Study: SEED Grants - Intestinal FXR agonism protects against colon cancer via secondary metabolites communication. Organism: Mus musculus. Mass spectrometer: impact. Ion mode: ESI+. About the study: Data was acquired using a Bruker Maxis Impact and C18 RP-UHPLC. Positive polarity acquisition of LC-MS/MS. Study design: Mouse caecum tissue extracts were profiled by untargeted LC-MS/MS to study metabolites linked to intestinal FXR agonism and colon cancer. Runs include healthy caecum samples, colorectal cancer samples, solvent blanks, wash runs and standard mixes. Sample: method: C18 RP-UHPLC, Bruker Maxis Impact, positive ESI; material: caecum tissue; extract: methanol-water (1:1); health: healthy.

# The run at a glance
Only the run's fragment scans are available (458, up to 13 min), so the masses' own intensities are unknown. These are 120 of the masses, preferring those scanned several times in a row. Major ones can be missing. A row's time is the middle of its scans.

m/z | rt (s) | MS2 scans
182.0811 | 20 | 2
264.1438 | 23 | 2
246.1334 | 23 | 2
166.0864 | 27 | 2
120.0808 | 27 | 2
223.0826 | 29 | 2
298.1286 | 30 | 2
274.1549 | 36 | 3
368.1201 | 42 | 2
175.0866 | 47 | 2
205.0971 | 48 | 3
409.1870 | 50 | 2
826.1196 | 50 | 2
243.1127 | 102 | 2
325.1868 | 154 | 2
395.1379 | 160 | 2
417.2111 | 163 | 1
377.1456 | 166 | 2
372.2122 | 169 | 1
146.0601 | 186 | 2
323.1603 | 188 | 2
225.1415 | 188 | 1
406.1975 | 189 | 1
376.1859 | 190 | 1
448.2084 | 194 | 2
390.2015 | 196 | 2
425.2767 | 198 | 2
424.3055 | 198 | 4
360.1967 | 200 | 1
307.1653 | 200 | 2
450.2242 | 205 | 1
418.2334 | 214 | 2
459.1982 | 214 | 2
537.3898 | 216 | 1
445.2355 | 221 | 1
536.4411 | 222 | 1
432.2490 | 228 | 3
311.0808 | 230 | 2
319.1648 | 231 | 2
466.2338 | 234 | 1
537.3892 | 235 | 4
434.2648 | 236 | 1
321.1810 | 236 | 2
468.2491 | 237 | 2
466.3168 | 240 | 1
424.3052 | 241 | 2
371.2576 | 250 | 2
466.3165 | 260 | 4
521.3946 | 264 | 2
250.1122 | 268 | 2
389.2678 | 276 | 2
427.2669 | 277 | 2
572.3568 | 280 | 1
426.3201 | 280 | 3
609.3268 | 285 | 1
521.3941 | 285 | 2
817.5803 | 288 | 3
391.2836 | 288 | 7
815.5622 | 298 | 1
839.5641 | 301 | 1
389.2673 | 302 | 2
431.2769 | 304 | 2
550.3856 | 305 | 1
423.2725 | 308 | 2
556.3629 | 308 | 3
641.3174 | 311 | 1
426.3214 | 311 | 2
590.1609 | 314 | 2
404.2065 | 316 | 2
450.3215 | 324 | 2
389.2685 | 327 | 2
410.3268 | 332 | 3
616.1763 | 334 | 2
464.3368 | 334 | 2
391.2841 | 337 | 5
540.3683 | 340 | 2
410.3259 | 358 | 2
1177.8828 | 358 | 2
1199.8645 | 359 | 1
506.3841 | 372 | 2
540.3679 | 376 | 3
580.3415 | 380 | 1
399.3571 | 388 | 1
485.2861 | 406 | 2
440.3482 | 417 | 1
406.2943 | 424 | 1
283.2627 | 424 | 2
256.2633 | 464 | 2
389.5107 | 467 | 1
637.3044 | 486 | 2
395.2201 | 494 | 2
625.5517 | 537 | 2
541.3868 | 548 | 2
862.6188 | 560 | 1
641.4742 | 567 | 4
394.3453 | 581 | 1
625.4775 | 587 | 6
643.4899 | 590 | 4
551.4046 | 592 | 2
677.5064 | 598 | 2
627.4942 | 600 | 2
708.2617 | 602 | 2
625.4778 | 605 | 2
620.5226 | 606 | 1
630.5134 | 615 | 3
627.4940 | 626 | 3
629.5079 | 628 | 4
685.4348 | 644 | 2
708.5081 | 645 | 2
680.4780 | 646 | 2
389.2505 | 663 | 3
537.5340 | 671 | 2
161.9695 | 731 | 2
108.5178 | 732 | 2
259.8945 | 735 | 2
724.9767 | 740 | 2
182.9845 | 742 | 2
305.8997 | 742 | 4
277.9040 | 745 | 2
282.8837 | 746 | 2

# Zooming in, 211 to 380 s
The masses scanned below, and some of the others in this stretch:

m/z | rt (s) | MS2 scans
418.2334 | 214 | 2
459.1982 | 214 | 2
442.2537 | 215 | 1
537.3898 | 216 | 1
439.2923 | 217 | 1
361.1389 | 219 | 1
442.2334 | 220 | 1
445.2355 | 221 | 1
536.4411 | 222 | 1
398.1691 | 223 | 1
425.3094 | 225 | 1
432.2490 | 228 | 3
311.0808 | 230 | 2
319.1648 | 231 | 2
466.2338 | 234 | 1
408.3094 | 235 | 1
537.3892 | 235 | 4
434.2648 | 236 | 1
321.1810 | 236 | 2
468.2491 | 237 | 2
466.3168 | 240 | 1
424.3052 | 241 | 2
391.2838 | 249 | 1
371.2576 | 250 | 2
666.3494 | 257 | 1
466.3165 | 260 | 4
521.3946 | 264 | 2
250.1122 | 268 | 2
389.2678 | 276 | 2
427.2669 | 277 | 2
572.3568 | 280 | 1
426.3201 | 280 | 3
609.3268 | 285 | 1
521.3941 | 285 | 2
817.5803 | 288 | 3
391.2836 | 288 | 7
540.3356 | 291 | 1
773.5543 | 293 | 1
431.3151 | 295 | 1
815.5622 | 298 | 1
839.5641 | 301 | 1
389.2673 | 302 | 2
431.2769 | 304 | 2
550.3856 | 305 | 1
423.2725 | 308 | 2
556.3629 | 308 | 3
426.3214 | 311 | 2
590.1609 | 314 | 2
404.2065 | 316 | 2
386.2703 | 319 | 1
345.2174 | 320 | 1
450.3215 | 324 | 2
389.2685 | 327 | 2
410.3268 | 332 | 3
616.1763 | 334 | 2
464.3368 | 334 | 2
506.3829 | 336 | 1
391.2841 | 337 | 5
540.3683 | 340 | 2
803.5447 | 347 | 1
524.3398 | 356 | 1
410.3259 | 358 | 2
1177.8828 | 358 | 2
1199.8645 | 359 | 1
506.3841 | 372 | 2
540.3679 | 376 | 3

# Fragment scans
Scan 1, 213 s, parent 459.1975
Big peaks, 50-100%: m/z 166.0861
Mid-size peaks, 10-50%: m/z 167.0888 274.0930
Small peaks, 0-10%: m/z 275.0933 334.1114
Unassigned.

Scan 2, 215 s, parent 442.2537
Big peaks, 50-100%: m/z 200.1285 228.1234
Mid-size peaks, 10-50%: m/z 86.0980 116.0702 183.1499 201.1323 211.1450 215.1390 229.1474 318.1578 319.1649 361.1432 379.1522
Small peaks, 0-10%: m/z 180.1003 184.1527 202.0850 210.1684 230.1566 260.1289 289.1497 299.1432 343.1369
Best ion formula, uncertain: C21H36N3O7+.
Peak formulas, by exact mass:
- 228.1234 = C11H18NO4+
- 215.1390 = C10H19N2O3+
- 211.1450 = C11H19N2O2+
- 200.1285 = C10H18NO3+
- 183.1499 = C10H19N2O+
- 116.0702 = C5H10NO2+

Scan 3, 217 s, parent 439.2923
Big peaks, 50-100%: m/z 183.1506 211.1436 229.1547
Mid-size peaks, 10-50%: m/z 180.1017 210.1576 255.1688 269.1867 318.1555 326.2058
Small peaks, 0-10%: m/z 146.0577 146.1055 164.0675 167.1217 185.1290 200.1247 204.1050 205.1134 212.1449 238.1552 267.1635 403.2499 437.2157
Best ion formula, uncertain: C22H39N4O5+. This scan alone may not settle the call.

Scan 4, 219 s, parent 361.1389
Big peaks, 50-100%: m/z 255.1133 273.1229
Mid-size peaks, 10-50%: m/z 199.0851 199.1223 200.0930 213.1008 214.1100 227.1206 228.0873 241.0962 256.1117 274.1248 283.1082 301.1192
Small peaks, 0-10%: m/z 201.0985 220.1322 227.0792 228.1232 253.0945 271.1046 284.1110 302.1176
C18H21N2O6+; most likely C18H20N2O6 as [M+H]+. No structure assigned.
Peak formulas, by exact mass:
- 301.1192 = C16H17N2O4+ (loss of C2H4O2)
- 283.1082 = C16H15N2O3+ (loss of C2H6O3)
- 273.1229 = C15H17N2O3+ (loss of C3H4O3)
- 255.1133 = C15H15N2O2+ (loss of C3H6O4)
- 241.0962 = C14H13N2O2+ (loss of C4H8O4)
- 228.0873 = C10H14NO5+ (loss of C8H7NO)
- 220.1322 = C13H18NO2+ (loss of C5H3NO4)
- 214.1100 = C13H14N2O+•
- 199.1223 = C13H15N2+ (loss of C5H6O6)

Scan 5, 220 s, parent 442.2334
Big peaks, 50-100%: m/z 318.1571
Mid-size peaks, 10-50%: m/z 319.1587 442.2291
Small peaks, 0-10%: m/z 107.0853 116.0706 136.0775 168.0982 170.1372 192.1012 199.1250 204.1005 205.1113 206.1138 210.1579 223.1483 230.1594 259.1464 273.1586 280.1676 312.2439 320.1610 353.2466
C24H32N3O5+; most likely C24H31N3O5 as [M+H]+. No structure assigned. This scan alone may not settle the call.
Peak formulas, by exact mass:
- 442.2291 = C24H32N3O5+ precursor
- 318.1571 = C17H22N2O4+•
- 223.1483 = C17H19+
- 206.1138 = C7H16N3O4+
- 192.1012 = C11H14NO2+
- 168.0982 = C4H14N3O4+
- 116.0706 = C5H10NO2+
- 107.0853 = C8H11+
Candidates for C24H31N3O5 [M+H]+, with the chance of each:
- Phe-Tyr-Leu, CC(C)CC(NC(=O)C(Cc1ccc(O)cc1)NC(=O)C(N)Cc1ccccc1)C(=O)O, p=0.13
- Tyr-Phe-Leu, CC(C)CC(NC(=O)C(Cc1ccccc1)NC(=O)C(N)Cc1ccc(O)cc1)C(=O)O, p=0.12
- Tyr-Phe-Ile, CCC(C)C(NC(=O)C(Cc1ccccc1)NC(=O)C(N)Cc1ccc(O)cc1)C(=O)O, p=0.06
- Phe-Tyr-Ile, CCC(C)C(NC(=O)C(Cc1ccc(O)cc1)NC(=O)C(N)Cc1ccccc1)C(=O)O, p=0.06
- Phe-Leu-Tyr, CC(C)CC(NC(=O)C(N)Cc1ccccc1)C(=O)NC(Cc1ccc(O)cc1)C(=O)O, p=0.05
- none of these, p=0.58

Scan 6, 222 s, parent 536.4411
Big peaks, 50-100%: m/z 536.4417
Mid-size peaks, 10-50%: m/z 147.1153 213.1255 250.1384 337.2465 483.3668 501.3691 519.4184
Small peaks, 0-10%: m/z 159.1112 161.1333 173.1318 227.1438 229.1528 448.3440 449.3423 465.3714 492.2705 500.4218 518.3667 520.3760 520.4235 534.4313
Best ion formula, uncertain: C31H58N3O4+. This scan alone may not settle the call.

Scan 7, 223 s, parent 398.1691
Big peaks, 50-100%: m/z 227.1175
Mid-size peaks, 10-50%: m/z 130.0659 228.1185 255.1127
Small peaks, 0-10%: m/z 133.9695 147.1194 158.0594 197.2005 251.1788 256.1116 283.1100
C21H24N3O5+; most likely C21H23N3O5 as [M+H]+. No structure assigned.
Peak formulas, by exact mass:
- 256.1116 = C19H14N+
- 255.1127 = C15H15N2O2+ (loss of C6H9NO3)
- 227.1175 = C14H15N2O+ (loss of C7H9NO4)
- 158.0594 = C10H8NO+
- 130.0659 = C9H8N+

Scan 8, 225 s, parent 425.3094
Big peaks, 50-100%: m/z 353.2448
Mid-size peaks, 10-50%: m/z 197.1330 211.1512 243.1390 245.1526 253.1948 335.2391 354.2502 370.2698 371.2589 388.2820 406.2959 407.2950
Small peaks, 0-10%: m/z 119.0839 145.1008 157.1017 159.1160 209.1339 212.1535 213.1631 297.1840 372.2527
Best ion formula, uncertain: C24H42NO5+. The selected precursor is its M+1 isotope peak.

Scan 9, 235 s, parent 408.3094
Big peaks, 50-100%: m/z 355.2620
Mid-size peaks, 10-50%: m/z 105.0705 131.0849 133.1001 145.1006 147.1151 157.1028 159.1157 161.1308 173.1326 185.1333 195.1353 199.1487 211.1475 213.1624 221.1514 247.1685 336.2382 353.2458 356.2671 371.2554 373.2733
Losses from the precursor: H2O + NH3 to 373.2733. By mass alone: 173.1326 C13H17+, 145.1006 C11H13+.

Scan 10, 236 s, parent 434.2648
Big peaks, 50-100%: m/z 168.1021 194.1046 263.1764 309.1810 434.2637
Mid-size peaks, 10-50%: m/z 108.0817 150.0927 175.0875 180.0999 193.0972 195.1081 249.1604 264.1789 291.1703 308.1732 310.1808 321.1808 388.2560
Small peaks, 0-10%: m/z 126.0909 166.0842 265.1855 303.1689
The ion is C23H36N3O5+.
Peak formulas, by exact mass:
- 434.2637 = C23H36N3O5+ precursor
- 321.1808 = C17H25N2O4+ (loss of C6H11NO)
- 310.1808 = C20H24NO2+
- 309.1810 = C16H25N2O4+ (loss of C7H11NO)
- 308.1732 = C16H24N2O4+•
- 291.1703 = C16H23N2O3+ (loss of C7H13NO2)
- 249.1604 = C14H21N2O2+ (loss of C9H15NO3)
- 194.1046 = C10H14N2O2+•
- 193.0972 = C10H13N2O2+
- 175.0875 = C10H11N2O+
- 168.1021 = C9H14NO2+
- 126.0909 = C7H12NO+
- 108.0817 = C7H10N+

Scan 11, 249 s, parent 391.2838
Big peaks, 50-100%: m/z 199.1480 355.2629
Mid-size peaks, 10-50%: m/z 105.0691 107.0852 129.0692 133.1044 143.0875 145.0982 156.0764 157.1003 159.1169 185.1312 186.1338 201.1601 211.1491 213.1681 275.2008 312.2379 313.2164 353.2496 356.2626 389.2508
The ion is C24H39O4+.

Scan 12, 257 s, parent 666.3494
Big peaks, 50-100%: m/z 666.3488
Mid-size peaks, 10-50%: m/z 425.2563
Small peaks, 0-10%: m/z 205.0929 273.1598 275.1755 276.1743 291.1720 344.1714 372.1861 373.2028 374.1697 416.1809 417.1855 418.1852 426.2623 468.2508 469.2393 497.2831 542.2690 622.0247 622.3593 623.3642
Losses from the precursor: CO2 to 622.3593.

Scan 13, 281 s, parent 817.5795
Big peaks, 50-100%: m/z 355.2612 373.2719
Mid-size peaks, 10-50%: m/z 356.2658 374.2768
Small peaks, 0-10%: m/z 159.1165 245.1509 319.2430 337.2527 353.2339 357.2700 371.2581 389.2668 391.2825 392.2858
Best ion formula, uncertain: C48H81O10+.

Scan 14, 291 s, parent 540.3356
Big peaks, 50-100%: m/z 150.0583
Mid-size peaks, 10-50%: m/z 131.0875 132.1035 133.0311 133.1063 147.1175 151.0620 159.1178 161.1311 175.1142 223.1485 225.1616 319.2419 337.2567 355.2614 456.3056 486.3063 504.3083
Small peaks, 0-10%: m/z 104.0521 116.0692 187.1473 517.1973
The ion is C29H50NO6S+.

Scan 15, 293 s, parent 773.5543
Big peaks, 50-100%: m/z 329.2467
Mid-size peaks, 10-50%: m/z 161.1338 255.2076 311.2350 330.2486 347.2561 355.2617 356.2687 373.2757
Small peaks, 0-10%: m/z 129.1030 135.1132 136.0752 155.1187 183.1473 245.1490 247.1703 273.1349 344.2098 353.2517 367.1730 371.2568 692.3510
By mass alone: 136.0752 C8H10NO+, 135.1132 C5H15N2O2+.

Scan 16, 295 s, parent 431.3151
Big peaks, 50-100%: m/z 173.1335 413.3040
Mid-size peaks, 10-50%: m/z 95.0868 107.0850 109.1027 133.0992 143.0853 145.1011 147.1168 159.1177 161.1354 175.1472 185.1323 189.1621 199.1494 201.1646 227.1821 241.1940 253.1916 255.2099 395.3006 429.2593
The ion is C27H43O4+. This scan alone may not settle the call.

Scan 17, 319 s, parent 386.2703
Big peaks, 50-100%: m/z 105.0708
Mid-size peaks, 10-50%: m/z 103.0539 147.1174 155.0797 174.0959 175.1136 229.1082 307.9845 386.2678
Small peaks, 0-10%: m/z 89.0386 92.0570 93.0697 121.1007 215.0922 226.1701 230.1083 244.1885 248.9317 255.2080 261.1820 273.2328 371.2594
By mass alone: 147.1174 C11H15+, 121.1007 C9H13+, 103.0539 C8H7+, 93.0697 C7H9+, 89.0386 C7H5+.

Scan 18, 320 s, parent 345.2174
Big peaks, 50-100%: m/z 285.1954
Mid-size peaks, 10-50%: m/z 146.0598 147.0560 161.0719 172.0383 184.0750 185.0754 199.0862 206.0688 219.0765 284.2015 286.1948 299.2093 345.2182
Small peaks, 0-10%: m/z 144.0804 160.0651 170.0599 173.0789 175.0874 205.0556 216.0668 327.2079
C20H29N2O3+; most likely C20H28N2O3 as [M+H]+. No structure assigned.
Peak formulas, by exact mass:
- 345.2182 = C20H29N2O3+ precursor
- 285.1954 = C18H25N2O+ (loss of C2H4O2)
- 284.2015 = C19H26NO+ (loss of CH3NO2)
- 219.0765 = C11H11N2O3+ (loss of C9H18)
- 206.0688 = C10H10N2O3+•
- 199.0862 = C12H11N2O+ (loss of C8H18O2)
- 184.0750 = C12H10NO+ (loss of C8H19NO2)
- 175.0874 = C10H11N2O+ (loss of C10H18O2)
- 170.0599 = C11H8NO+ (loss of C9H21NO2)
- 147.0560 = C8H7N2O+ (loss of C12H22O2)
- 146.0598 = C9H8NO+ (loss of C11H21NO2)
- 144.0804 = C10H10N+

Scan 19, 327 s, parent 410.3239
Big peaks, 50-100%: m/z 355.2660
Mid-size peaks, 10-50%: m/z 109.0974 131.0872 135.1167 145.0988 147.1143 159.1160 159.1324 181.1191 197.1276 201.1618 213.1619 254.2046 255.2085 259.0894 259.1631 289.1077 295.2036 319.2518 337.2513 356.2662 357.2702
By mass alone: 135.1167 C10H15+.

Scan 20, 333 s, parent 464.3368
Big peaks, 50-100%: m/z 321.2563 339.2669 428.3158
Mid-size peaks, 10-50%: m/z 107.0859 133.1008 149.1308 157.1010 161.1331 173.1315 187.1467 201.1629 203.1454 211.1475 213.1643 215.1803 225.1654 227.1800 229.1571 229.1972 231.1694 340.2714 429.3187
[M+H]+ of C27H45NO5: Ala-DCA, CC(NC(=O)CCC(C)C1CCC2C3CCC4CC(O)CCC4(C)C3CC(O)C12C)C(=O)O, or an isomer much like it.

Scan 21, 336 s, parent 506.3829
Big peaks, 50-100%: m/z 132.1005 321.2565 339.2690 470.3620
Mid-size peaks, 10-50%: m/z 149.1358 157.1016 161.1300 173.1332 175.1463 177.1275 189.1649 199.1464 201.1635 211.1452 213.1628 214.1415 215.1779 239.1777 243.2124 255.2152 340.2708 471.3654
Losses from the precursor: 2 H2O to 470.3620. By mass alone: 157.1016 C12H13+.

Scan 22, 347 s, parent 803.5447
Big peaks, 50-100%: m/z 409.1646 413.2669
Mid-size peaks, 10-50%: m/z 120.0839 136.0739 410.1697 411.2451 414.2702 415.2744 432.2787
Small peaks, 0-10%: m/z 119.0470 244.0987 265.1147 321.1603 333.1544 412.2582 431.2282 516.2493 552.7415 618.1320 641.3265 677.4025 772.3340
The ion is C48H76NaO8+. This scan alone may not settle the call.
Peak formulas, by exact mass:
- 677.4025 = C39H58NaO8+ (loss of C9H18)
- 413.2669 = C24H38NaO4+
- 409.1646 = C24H25O6+
- 333.1544 = C15H25O8+
- 119.0470 = C6H8NaO+

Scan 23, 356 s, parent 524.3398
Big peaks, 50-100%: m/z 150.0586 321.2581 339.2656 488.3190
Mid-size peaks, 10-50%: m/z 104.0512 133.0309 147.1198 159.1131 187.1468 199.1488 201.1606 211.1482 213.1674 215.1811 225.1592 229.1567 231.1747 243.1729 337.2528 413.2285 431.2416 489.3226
The ion is C29H50NO5S+. This scan alone may not settle the call.

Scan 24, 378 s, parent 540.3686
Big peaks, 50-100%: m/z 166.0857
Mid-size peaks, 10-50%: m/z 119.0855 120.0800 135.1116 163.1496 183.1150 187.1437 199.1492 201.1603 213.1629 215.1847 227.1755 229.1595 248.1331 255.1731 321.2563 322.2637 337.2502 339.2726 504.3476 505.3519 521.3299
[M+H]+ of C33H49NO5; probably Phe-DCA, CC(CCC(=O)NC(Cc1ccccc1)C(=O)O)C1CCC2C3CCC4CC(O)CCC4(C)C3CC(O)C12C or a near isomer.

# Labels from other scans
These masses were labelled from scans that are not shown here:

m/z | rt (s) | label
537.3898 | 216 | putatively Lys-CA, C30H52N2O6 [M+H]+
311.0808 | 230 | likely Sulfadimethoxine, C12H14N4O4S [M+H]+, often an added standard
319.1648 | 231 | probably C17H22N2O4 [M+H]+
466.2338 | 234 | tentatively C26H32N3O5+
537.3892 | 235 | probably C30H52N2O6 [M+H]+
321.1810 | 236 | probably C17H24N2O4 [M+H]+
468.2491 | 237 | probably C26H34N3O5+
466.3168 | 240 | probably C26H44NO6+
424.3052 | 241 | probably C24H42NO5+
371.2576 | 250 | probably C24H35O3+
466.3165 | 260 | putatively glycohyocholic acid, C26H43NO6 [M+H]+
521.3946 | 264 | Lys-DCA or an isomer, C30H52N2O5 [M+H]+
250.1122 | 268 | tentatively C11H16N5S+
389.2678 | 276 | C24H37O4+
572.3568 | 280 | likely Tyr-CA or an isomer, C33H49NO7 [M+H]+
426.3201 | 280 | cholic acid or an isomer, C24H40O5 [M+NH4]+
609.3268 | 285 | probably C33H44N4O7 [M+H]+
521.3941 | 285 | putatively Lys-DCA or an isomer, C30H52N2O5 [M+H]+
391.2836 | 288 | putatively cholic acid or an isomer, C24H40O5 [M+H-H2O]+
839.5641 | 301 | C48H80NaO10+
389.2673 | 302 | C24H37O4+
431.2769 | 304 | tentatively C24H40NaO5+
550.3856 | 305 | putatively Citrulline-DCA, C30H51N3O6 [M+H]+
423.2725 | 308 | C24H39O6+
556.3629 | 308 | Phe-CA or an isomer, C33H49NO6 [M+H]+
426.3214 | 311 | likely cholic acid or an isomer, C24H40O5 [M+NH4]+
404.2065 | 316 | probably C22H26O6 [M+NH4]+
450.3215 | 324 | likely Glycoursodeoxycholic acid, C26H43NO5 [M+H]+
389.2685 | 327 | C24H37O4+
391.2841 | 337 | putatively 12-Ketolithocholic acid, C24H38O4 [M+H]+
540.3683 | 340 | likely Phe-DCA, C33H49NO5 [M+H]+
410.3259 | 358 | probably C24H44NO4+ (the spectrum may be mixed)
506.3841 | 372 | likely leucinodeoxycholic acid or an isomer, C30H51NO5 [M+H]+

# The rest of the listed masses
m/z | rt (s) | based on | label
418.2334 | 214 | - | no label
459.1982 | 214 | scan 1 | no label
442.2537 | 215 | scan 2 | tentatively C21H36N3O7+
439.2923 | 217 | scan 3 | tentatively C22H39N4O5+
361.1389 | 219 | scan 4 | probably C18H20N2O6 [M+H]+
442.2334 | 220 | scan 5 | probably C24H31N3O5 [M+H]+
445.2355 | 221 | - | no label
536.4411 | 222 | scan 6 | tentatively C31H58N3O4+
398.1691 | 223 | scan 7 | probably C21H23N3O5 [M+H]+
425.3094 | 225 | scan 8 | perhaps an isotope peak of C24H42NO5+
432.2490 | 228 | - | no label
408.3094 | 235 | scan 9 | no label
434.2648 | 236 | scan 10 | C23H36N3O5+
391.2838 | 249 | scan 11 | probably C24H39O4+
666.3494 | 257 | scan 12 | no label
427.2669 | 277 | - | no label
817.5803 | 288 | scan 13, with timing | probably [2M+H]+ of the molecule that gives 391.2836 (putatively cholic acid or an isomer)
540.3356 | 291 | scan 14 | probably C29H50NO6S+
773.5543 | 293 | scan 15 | no label
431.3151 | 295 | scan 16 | probably C27H43O4+
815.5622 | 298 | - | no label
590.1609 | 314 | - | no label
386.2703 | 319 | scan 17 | no label
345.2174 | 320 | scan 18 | probably C20H28N2O3 [M+H]+
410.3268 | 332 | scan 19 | no label
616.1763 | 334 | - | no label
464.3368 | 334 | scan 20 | likely Ala-DCA or an isomer, C27H45NO5 [M+H]+
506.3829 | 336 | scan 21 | no label
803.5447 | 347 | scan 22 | probably C48H76NaO8+
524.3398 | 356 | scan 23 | probably C29H50NO5S+
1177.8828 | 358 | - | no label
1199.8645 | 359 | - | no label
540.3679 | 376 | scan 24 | likely Phe-DCA or an isomer, C33H49NO5 [M+H]+

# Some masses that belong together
- At 288 s, 2 masses probably come from one molecule, putatively cholic acid or an isomer (C24H40O5): 391.2836 [M+H-H2O]+ and 817.5803 [2M+H]+.